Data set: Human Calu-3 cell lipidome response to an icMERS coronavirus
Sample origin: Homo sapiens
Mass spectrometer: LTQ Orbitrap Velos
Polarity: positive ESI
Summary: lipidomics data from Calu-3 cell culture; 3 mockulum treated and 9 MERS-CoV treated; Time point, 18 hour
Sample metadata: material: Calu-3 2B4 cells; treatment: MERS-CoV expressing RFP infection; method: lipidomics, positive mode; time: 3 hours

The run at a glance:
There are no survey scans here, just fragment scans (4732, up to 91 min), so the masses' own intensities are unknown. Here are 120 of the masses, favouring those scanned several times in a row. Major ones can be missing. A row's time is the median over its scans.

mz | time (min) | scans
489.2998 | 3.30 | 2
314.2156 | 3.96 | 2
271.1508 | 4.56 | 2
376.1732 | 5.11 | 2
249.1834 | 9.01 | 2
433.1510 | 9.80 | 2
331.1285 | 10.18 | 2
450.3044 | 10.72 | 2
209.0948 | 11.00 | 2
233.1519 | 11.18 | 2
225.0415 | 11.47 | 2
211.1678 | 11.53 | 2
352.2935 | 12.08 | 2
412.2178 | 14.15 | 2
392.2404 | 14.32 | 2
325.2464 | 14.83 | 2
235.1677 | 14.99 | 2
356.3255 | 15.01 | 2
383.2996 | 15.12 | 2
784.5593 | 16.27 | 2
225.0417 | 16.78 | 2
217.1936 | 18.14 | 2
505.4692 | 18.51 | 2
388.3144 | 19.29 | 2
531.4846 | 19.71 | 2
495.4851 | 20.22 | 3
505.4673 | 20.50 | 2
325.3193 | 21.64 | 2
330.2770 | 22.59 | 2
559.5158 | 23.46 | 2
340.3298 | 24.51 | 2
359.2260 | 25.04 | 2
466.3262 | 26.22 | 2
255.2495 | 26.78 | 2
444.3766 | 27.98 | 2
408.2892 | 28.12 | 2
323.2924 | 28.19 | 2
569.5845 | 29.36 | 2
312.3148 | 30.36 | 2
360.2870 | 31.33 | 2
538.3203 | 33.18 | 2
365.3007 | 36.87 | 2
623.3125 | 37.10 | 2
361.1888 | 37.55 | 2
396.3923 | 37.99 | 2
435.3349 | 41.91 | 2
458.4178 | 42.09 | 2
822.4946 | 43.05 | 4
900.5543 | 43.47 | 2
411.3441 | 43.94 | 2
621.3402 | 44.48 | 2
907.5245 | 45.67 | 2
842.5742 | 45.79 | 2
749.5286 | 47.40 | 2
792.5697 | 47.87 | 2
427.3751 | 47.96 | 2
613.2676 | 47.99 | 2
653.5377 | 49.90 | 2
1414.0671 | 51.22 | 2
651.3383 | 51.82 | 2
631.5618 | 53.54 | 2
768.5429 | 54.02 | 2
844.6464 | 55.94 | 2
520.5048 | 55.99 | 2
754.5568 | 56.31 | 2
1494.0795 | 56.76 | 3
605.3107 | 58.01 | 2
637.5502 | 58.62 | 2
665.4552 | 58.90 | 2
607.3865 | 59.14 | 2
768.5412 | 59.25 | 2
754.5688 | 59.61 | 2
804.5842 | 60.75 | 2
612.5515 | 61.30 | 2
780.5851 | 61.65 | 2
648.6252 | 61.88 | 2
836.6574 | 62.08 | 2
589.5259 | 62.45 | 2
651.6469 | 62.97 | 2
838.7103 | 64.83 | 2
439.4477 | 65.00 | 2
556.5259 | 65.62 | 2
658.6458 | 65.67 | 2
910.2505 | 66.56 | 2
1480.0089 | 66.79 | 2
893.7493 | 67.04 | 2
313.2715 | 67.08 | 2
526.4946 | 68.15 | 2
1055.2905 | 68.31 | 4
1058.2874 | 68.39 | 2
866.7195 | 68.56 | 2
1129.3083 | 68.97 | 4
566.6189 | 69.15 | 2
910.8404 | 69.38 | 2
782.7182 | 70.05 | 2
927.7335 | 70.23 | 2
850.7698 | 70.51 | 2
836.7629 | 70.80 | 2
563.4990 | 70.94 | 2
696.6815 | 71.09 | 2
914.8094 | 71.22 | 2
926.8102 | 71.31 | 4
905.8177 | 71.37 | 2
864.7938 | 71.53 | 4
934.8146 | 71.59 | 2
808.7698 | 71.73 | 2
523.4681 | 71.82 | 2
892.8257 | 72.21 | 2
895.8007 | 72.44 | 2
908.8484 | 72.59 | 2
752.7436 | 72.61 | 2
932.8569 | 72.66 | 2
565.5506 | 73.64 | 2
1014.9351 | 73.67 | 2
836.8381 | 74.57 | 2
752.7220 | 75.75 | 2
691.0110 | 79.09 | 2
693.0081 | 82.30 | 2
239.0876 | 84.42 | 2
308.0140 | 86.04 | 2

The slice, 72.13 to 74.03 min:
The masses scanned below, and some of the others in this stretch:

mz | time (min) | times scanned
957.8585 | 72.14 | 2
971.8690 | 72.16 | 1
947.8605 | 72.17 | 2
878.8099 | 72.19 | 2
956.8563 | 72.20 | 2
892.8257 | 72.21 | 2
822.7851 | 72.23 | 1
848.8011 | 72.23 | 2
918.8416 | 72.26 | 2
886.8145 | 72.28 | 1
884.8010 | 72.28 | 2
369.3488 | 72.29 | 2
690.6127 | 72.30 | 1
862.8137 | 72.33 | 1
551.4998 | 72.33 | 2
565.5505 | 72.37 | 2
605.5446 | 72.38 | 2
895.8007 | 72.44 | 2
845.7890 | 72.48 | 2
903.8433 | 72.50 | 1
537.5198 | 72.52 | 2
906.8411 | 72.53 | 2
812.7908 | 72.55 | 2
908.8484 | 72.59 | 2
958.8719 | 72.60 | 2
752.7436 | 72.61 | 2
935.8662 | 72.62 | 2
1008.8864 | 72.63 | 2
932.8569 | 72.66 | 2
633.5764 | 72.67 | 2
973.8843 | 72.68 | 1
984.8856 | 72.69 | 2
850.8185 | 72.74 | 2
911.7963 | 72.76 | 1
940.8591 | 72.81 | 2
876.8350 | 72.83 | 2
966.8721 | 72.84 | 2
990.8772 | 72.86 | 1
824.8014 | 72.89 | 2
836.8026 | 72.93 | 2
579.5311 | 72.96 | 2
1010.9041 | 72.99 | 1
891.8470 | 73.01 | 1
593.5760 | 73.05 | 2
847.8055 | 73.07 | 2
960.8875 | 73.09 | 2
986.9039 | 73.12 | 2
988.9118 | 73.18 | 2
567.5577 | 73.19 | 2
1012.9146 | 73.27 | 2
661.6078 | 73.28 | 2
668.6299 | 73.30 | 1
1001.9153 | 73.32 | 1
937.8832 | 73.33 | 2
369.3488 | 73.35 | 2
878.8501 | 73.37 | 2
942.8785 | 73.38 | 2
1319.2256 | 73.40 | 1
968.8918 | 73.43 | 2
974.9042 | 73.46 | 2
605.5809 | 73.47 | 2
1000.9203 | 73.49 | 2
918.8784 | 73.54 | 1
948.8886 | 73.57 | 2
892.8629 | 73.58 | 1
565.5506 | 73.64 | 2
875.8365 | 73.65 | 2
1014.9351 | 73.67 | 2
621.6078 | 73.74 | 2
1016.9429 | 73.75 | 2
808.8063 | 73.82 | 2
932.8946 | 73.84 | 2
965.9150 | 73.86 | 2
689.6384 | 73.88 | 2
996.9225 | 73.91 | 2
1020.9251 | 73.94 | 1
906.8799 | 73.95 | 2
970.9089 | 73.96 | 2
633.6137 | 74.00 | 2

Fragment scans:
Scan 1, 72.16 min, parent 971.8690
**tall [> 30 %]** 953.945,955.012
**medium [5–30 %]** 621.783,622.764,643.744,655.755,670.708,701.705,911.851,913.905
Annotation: Best ion formula, uncertain: C61H115N2O6+. This ion alone may not settle the call.

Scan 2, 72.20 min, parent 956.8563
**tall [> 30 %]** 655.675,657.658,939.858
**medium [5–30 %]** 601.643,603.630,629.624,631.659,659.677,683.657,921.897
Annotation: Best ion formula, uncertain: C61H114NO6+. Likely class: Glycerolipids.
Peaks:
- 939.858: C61H113NO5+•
- 683.657: C46H85NO2+•
- 655.675: C46H87O+

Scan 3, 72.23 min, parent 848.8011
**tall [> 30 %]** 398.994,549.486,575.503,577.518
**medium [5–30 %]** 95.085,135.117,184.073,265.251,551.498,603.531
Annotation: Best ion formula, uncertain: C54H106NO5+.
Peaks:
- 577.518: C37H69O4+
- 549.486: C35H65O4+
- 265.251: C18H33O+
- 135.117: C10H15+
- 95.085: C7H11+

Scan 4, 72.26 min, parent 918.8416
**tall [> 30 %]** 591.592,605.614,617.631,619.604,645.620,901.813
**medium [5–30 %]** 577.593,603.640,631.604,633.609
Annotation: Composition C58H112NO6+; not identified further. A better scan would help confirm this.

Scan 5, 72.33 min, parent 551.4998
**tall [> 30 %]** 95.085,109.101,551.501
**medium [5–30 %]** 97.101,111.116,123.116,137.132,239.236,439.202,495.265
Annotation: Composition C35H67O4+; not identified further. Likely class: Glycerolipids.
Peaks:
- 551.501: C35H67O4+ (precursor)
- 239.236: C16H31O+
- 137.132: C10H17+
- 123.116: C9H15+
- 111.116: C8H15+
- 109.101: C8H13+
- 97.101: C7H13+
- 95.085: C7H11+

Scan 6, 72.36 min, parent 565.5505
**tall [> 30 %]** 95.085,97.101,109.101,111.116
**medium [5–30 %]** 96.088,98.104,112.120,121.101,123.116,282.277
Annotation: Small ions: 123.116 C9H15+, 121.101 C9H13+, 111.116 C8H15+, 109.101 C8H13+, 97.101 C7H13+, 95.085 C7H11+. Tentative formulas, best first: C37H73O3+, score 0.32. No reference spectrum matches.

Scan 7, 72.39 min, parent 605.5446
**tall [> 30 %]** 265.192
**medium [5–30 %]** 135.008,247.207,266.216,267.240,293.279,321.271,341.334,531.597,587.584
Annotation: Best ion formula, uncertain: C39H73O4+. A better scan would help confirm this.

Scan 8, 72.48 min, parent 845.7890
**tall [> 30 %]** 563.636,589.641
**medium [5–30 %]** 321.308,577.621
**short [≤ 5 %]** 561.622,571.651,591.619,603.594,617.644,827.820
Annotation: Best ion formula, uncertain: C55H105O5+. A better scan would help confirm this. Some main peaks are unassigned, so the spectrum may be mixed.

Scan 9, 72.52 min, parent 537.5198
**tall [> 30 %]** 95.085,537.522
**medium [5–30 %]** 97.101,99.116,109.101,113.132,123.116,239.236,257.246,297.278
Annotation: Tentative formulas, best first: C35H69O3+, score 0.90. Top candidate: [M+H]+ of C35H68O3. Assuming C35H69O3+: peaks explained: 297.278 C19H37O2+, 257.246 C16H33O2+, 239.236 C16H31O+, 123.116 C9H15+, 113.132 C8H17+, 109.101 C8H13+, 99.116 C7H15+, 97.101 C7H13+, 95.085 C7H11+. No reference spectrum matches.

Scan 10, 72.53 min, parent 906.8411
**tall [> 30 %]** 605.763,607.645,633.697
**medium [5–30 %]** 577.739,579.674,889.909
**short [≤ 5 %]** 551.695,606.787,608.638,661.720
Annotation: Best ion formula, uncertain: C57H112NO6+.

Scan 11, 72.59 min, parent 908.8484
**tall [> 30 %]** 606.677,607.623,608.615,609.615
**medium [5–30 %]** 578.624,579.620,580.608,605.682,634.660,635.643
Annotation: Best ion formula, uncertain: C57H112NO6+. What was isolated is the M+2 isotope of that ion.

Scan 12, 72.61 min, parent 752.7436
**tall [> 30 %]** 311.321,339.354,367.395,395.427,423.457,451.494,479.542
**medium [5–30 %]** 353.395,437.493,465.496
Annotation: Best ion formula, uncertain: C48H98NO4+. A better scan would help confirm this.

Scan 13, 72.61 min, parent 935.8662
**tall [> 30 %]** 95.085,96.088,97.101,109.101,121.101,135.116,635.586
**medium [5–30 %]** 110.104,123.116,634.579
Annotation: Small ions: 135.116 C10H15+, 123.116 C9H15+, 121.101 C9H13+, 109.101 C8H13+, 97.101 C7H13+, 95.085 C7H11+. No confident formula. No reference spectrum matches.

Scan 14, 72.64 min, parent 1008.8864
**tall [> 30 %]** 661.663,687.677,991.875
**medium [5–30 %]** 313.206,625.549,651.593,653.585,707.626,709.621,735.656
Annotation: Best ion formula, uncertain: C65H118NO6+.

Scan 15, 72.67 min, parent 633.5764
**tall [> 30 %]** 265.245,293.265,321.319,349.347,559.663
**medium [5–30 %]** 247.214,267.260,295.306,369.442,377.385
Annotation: Best ion formula, uncertain: C41H77O4+. A better scan would help confirm this.

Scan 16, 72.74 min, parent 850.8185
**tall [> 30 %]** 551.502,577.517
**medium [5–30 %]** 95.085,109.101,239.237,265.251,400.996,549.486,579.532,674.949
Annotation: Best ion formula, uncertain: C54H108NO5+. A better scan would help confirm this. Some main peaks are unassigned, so the spectrum may be mixed.

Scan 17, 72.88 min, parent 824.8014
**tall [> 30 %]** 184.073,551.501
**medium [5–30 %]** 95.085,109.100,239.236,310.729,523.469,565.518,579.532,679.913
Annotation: Small ions: 109.100 C8H13+, 95.085 C7H11+. No confident formula. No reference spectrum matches.

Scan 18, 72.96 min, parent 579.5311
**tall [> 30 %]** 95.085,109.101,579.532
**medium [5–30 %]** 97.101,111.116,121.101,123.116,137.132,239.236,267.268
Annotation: Best ion formula, uncertain: C37H71O4+.
Peaks:
- 579.532: C37H71O4+ (precursor)
- 267.268: C18H35O+
- 239.236: C16H31O+
- 137.132: C10H17+
- 123.116: C9H15+
- 121.101: C9H13+
- 111.116: C8H15+
- 109.101: C8H13+
- 97.101: C7H13+
- 95.085: C7H11+

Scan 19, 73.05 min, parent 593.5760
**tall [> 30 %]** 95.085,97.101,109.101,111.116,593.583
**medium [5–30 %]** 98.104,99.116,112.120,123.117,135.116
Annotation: Small ions: 135.116 C10H15+, 123.117 C9H15+, 111.116 C8H15+, 109.101 C8H13+, 99.116 C7H15+, 97.101 C7H13+, 95.085 C7H11+. No confident formula. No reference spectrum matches.

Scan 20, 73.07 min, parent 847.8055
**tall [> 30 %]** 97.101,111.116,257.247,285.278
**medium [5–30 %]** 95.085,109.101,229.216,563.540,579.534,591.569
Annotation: Best ion formula, uncertain: C55H107O5+.
Peaks:
- 591.569: C39H75O3+
- 579.534: C37H71O4+
- 563.540: C37H71O3+
- 285.278: C18H37O2+
- 257.247: C16H33O2+
- 229.216: C14H29O2+
- 111.116: C8H15+
- 109.101: C8H13+
- 97.101: C7H13+
- 95.085: C7H11+

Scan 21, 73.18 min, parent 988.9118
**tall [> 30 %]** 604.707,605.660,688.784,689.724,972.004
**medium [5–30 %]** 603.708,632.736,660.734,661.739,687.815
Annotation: Composition C63H120NO6+; not identified further. What was isolated is the M+2 isotope of that ion.

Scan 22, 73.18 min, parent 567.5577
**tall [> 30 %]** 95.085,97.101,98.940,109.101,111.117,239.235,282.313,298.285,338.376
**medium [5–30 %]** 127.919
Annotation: Best ion formula, uncertain: C39H71N2+. A better scan would help confirm this.
Peaks:
- 338.376: C23H48N+
- 111.117: C8H15+
- 109.101: C8H13+
- 97.101: C7H13+
- 95.085: C7H11+

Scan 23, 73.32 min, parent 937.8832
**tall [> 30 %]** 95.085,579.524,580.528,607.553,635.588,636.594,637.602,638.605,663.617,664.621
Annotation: Small ions: 95.085 C7H11+. No confident formula. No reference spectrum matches.

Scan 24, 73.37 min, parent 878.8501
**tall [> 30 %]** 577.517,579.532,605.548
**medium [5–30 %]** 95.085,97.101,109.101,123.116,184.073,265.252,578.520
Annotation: Best ion formula, uncertain: C56H112NO5+. A better scan would help confirm this. Some main peaks are unassigned, so the spectrum may be mixed.

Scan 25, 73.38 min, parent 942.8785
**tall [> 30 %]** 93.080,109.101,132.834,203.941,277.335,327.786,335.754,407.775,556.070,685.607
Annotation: Best ion formula, uncertain: C61H116NO5+.

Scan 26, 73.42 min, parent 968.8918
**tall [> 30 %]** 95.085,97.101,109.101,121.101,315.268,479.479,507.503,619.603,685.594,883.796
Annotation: Best ion formula, uncertain: C63H118NO5+. A better scan would help confirm this.
Peaks:
- 883.796: C57H105NO5+•
- 479.479: C32H63O2+
- 315.268: C22H35O+
- 121.101: C9H13+
- 109.101: C8H13+
- 97.101: C7H13+
- 95.085: C7H11+

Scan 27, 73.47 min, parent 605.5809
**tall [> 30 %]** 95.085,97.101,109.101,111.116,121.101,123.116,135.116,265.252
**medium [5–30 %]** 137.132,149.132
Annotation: Tentative formulas, best first: C40H77O3+, score 0.52. Top candidate: [M+H]+ of C40H76O3. Assuming C40H77O3+: peaks explained: 265.252 C18H33O+, 149.132 C11H17+, 137.132 C10H17+, 135.116 C10H15+, 123.116 C9H15+, 121.101 C9H13+, 111.116 C8H15+, 109.101 C8H13+, 97.101 C7H13+, 95.085 C7H11+. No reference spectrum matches.

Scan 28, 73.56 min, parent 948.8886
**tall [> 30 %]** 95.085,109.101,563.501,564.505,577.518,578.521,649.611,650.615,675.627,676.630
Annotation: Lipid: TG 57:1 (C60H114O6, [M+NH4]+).
Peaks:
- 675.627: C44H83O4+
- 649.611: C42H81O4+
- 577.518: C37H69O4+
- 563.501: C36H67O4+
- 109.101: C8H13+
- 95.085: C7H11+

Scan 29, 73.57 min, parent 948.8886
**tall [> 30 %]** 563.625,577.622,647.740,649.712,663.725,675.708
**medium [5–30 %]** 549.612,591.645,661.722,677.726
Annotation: Best ion formula, uncertain: C60H118NO6+.

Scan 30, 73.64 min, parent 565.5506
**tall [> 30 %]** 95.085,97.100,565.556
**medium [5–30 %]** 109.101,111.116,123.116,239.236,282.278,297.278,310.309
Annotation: Small ions: 123.116 C9H15+, 111.116 C8H15+, 109.101 C8H13+, 97.100 C7H13+, 95.085 C7H11+. Tentative formulas, best first: C37H73O3+, score 0.43. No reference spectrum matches.

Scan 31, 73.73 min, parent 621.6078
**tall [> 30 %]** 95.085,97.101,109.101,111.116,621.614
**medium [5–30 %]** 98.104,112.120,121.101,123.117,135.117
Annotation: Small ions: 135.117 C10H15+, 123.117 C9H15+, 121.101 C9H13+, 111.116 C8H15+, 109.101 C8H13+, 97.101 C7H13+, 95.085 C7H11+. No confident formula. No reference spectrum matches.

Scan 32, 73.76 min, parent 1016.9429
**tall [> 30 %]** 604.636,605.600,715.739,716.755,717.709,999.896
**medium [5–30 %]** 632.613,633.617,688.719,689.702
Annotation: Best ion formula, uncertain: C65H124NO6+. What was isolated is the M+2 isotope of that ion.

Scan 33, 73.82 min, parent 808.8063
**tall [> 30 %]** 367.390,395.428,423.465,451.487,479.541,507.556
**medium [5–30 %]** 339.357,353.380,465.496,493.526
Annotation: Best ion formula, uncertain: C52H106NO4+. A better scan would help confirm this.

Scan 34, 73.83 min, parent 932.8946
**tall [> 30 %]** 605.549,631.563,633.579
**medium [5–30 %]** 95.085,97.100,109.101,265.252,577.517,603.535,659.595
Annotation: Best ion formula, uncertain: C60H118NO5+.
Peaks:
- 633.579: C41H77O4+
- 605.549: C39H73O4+
- 577.517: C37H69O4+
- 265.252: C18H33O+
- 109.101: C8H13+
- 97.100: C7H13+
- 95.085: C7H11+

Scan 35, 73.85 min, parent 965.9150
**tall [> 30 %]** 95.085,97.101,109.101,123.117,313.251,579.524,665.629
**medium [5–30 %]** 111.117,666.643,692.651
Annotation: Small ions: 123.117 C9H15+, 111.117 C8H15+, 109.101 C8H13+, 97.101 C7H13+, 95.085 C7H11+. No confident formula. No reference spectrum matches.

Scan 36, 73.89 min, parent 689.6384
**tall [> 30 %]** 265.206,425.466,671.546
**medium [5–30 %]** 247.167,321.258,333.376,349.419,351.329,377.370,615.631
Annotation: Best ion formula, uncertain: C45H85O4+. A better scan would help confirm this.

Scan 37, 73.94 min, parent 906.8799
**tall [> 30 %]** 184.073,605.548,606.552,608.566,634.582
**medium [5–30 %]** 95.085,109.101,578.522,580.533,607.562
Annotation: Small ions: 109.101 C8H13+, 95.085 C7H11+. No confident formula. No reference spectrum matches.

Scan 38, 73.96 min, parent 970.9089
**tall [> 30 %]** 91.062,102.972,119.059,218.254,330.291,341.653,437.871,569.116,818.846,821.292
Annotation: Best ion formula, uncertain: C63H120NO5+. A better scan would help confirm this.

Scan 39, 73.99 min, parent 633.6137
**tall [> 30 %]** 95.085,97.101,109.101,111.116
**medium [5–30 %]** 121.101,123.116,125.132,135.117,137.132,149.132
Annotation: Tentative formulas, best first: C42H81O3+, score 0.81. Top candidate: [M+H]+ of C42H80O3. Assuming C42H81O3+: assigned ions: 149.132 C11H17+, 137.132 C10H17+, 135.117 C10H15+, 125.132 C9H17+, 123.116 C9H15+, 121.101 C9H13+, 111.116 C8H15+, 109.101 C8H13+, 97.101 C7H13+, 95.085 C7H11+. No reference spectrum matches.

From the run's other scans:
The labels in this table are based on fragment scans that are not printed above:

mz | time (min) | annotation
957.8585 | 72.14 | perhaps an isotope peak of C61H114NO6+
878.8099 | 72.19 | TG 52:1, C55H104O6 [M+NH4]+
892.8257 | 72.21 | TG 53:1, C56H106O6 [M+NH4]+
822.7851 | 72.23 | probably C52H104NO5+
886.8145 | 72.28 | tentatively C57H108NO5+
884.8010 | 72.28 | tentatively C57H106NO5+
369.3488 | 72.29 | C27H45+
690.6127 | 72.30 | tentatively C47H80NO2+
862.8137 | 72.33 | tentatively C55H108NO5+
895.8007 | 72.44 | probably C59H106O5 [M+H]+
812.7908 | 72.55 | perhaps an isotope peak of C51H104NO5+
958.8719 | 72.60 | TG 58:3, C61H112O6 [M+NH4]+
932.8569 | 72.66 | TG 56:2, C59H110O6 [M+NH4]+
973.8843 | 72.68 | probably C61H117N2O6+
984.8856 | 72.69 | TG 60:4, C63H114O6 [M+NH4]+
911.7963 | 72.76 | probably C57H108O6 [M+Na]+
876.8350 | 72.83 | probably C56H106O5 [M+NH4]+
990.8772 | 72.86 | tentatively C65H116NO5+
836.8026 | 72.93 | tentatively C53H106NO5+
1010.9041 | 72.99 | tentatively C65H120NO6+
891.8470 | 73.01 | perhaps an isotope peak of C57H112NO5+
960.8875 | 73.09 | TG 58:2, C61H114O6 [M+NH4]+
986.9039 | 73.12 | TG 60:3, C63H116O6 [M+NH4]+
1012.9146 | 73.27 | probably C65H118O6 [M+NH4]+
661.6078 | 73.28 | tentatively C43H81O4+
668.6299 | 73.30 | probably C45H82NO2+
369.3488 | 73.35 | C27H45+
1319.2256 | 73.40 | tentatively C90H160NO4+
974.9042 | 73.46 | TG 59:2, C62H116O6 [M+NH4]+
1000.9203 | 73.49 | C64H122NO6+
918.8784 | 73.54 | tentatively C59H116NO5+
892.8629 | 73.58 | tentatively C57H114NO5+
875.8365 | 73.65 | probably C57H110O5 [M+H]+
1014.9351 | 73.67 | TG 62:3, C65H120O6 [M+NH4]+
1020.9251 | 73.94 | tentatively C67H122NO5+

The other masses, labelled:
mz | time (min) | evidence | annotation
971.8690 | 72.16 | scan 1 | tentatively C61H115N2O6+
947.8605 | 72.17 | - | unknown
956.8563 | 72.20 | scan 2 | tentatively C61H114NO6+
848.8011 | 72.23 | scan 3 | tentatively C54H106NO5+
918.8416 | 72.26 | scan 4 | probably C58H112NO6+
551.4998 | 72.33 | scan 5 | C35H67O4+
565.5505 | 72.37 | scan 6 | unknown
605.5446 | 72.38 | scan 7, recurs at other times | tentatively C39H73O4+ (perhaps background, or a peak's tail)
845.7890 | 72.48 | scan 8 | tentatively C55H105O5+ (the spectrum may be mixed)
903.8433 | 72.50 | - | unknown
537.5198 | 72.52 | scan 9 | unknown
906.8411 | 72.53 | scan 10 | tentatively C57H112NO6+
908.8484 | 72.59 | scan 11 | perhaps an isotope peak of C57H112NO6+
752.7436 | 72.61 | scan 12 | tentatively C48H98NO4+
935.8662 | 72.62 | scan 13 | unknown
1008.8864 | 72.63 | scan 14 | tentatively C65H118NO6+
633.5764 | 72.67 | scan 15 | tentatively C41H77O4+
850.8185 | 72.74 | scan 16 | tentatively C54H108NO5+ (the spectrum may be mixed)
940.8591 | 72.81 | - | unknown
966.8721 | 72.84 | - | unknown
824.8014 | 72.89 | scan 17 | unknown
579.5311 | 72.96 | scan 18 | tentatively C37H71O4+
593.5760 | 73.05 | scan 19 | unknown
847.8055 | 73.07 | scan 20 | tentatively C55H107O5+
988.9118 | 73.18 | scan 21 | perhaps an isotope peak of C63H120NO6+
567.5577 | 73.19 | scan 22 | tentatively C39H71N2+
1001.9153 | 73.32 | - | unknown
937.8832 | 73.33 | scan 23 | unknown
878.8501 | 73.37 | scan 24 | tentatively C56H112NO5+ (the spectrum may be mixed)
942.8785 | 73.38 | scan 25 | tentatively C61H116NO5+
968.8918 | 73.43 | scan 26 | tentatively C63H118NO5+
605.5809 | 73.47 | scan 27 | unknown
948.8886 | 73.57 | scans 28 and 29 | TG 57:1, C60H114O6 [M+NH4]+
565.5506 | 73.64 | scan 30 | unknown
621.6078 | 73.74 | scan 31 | unknown
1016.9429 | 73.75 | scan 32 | perhaps an isotope peak of C65H124NO6+
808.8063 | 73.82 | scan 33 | tentatively C52H106NO4+
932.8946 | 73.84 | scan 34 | tentatively C60H118NO5+
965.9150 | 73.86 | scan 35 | unknown
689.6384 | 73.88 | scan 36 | tentatively C45H85O4+
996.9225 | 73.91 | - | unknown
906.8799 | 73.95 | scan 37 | unknown
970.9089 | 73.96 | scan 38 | tentatively C63H120NO5+
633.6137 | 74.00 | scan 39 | unknown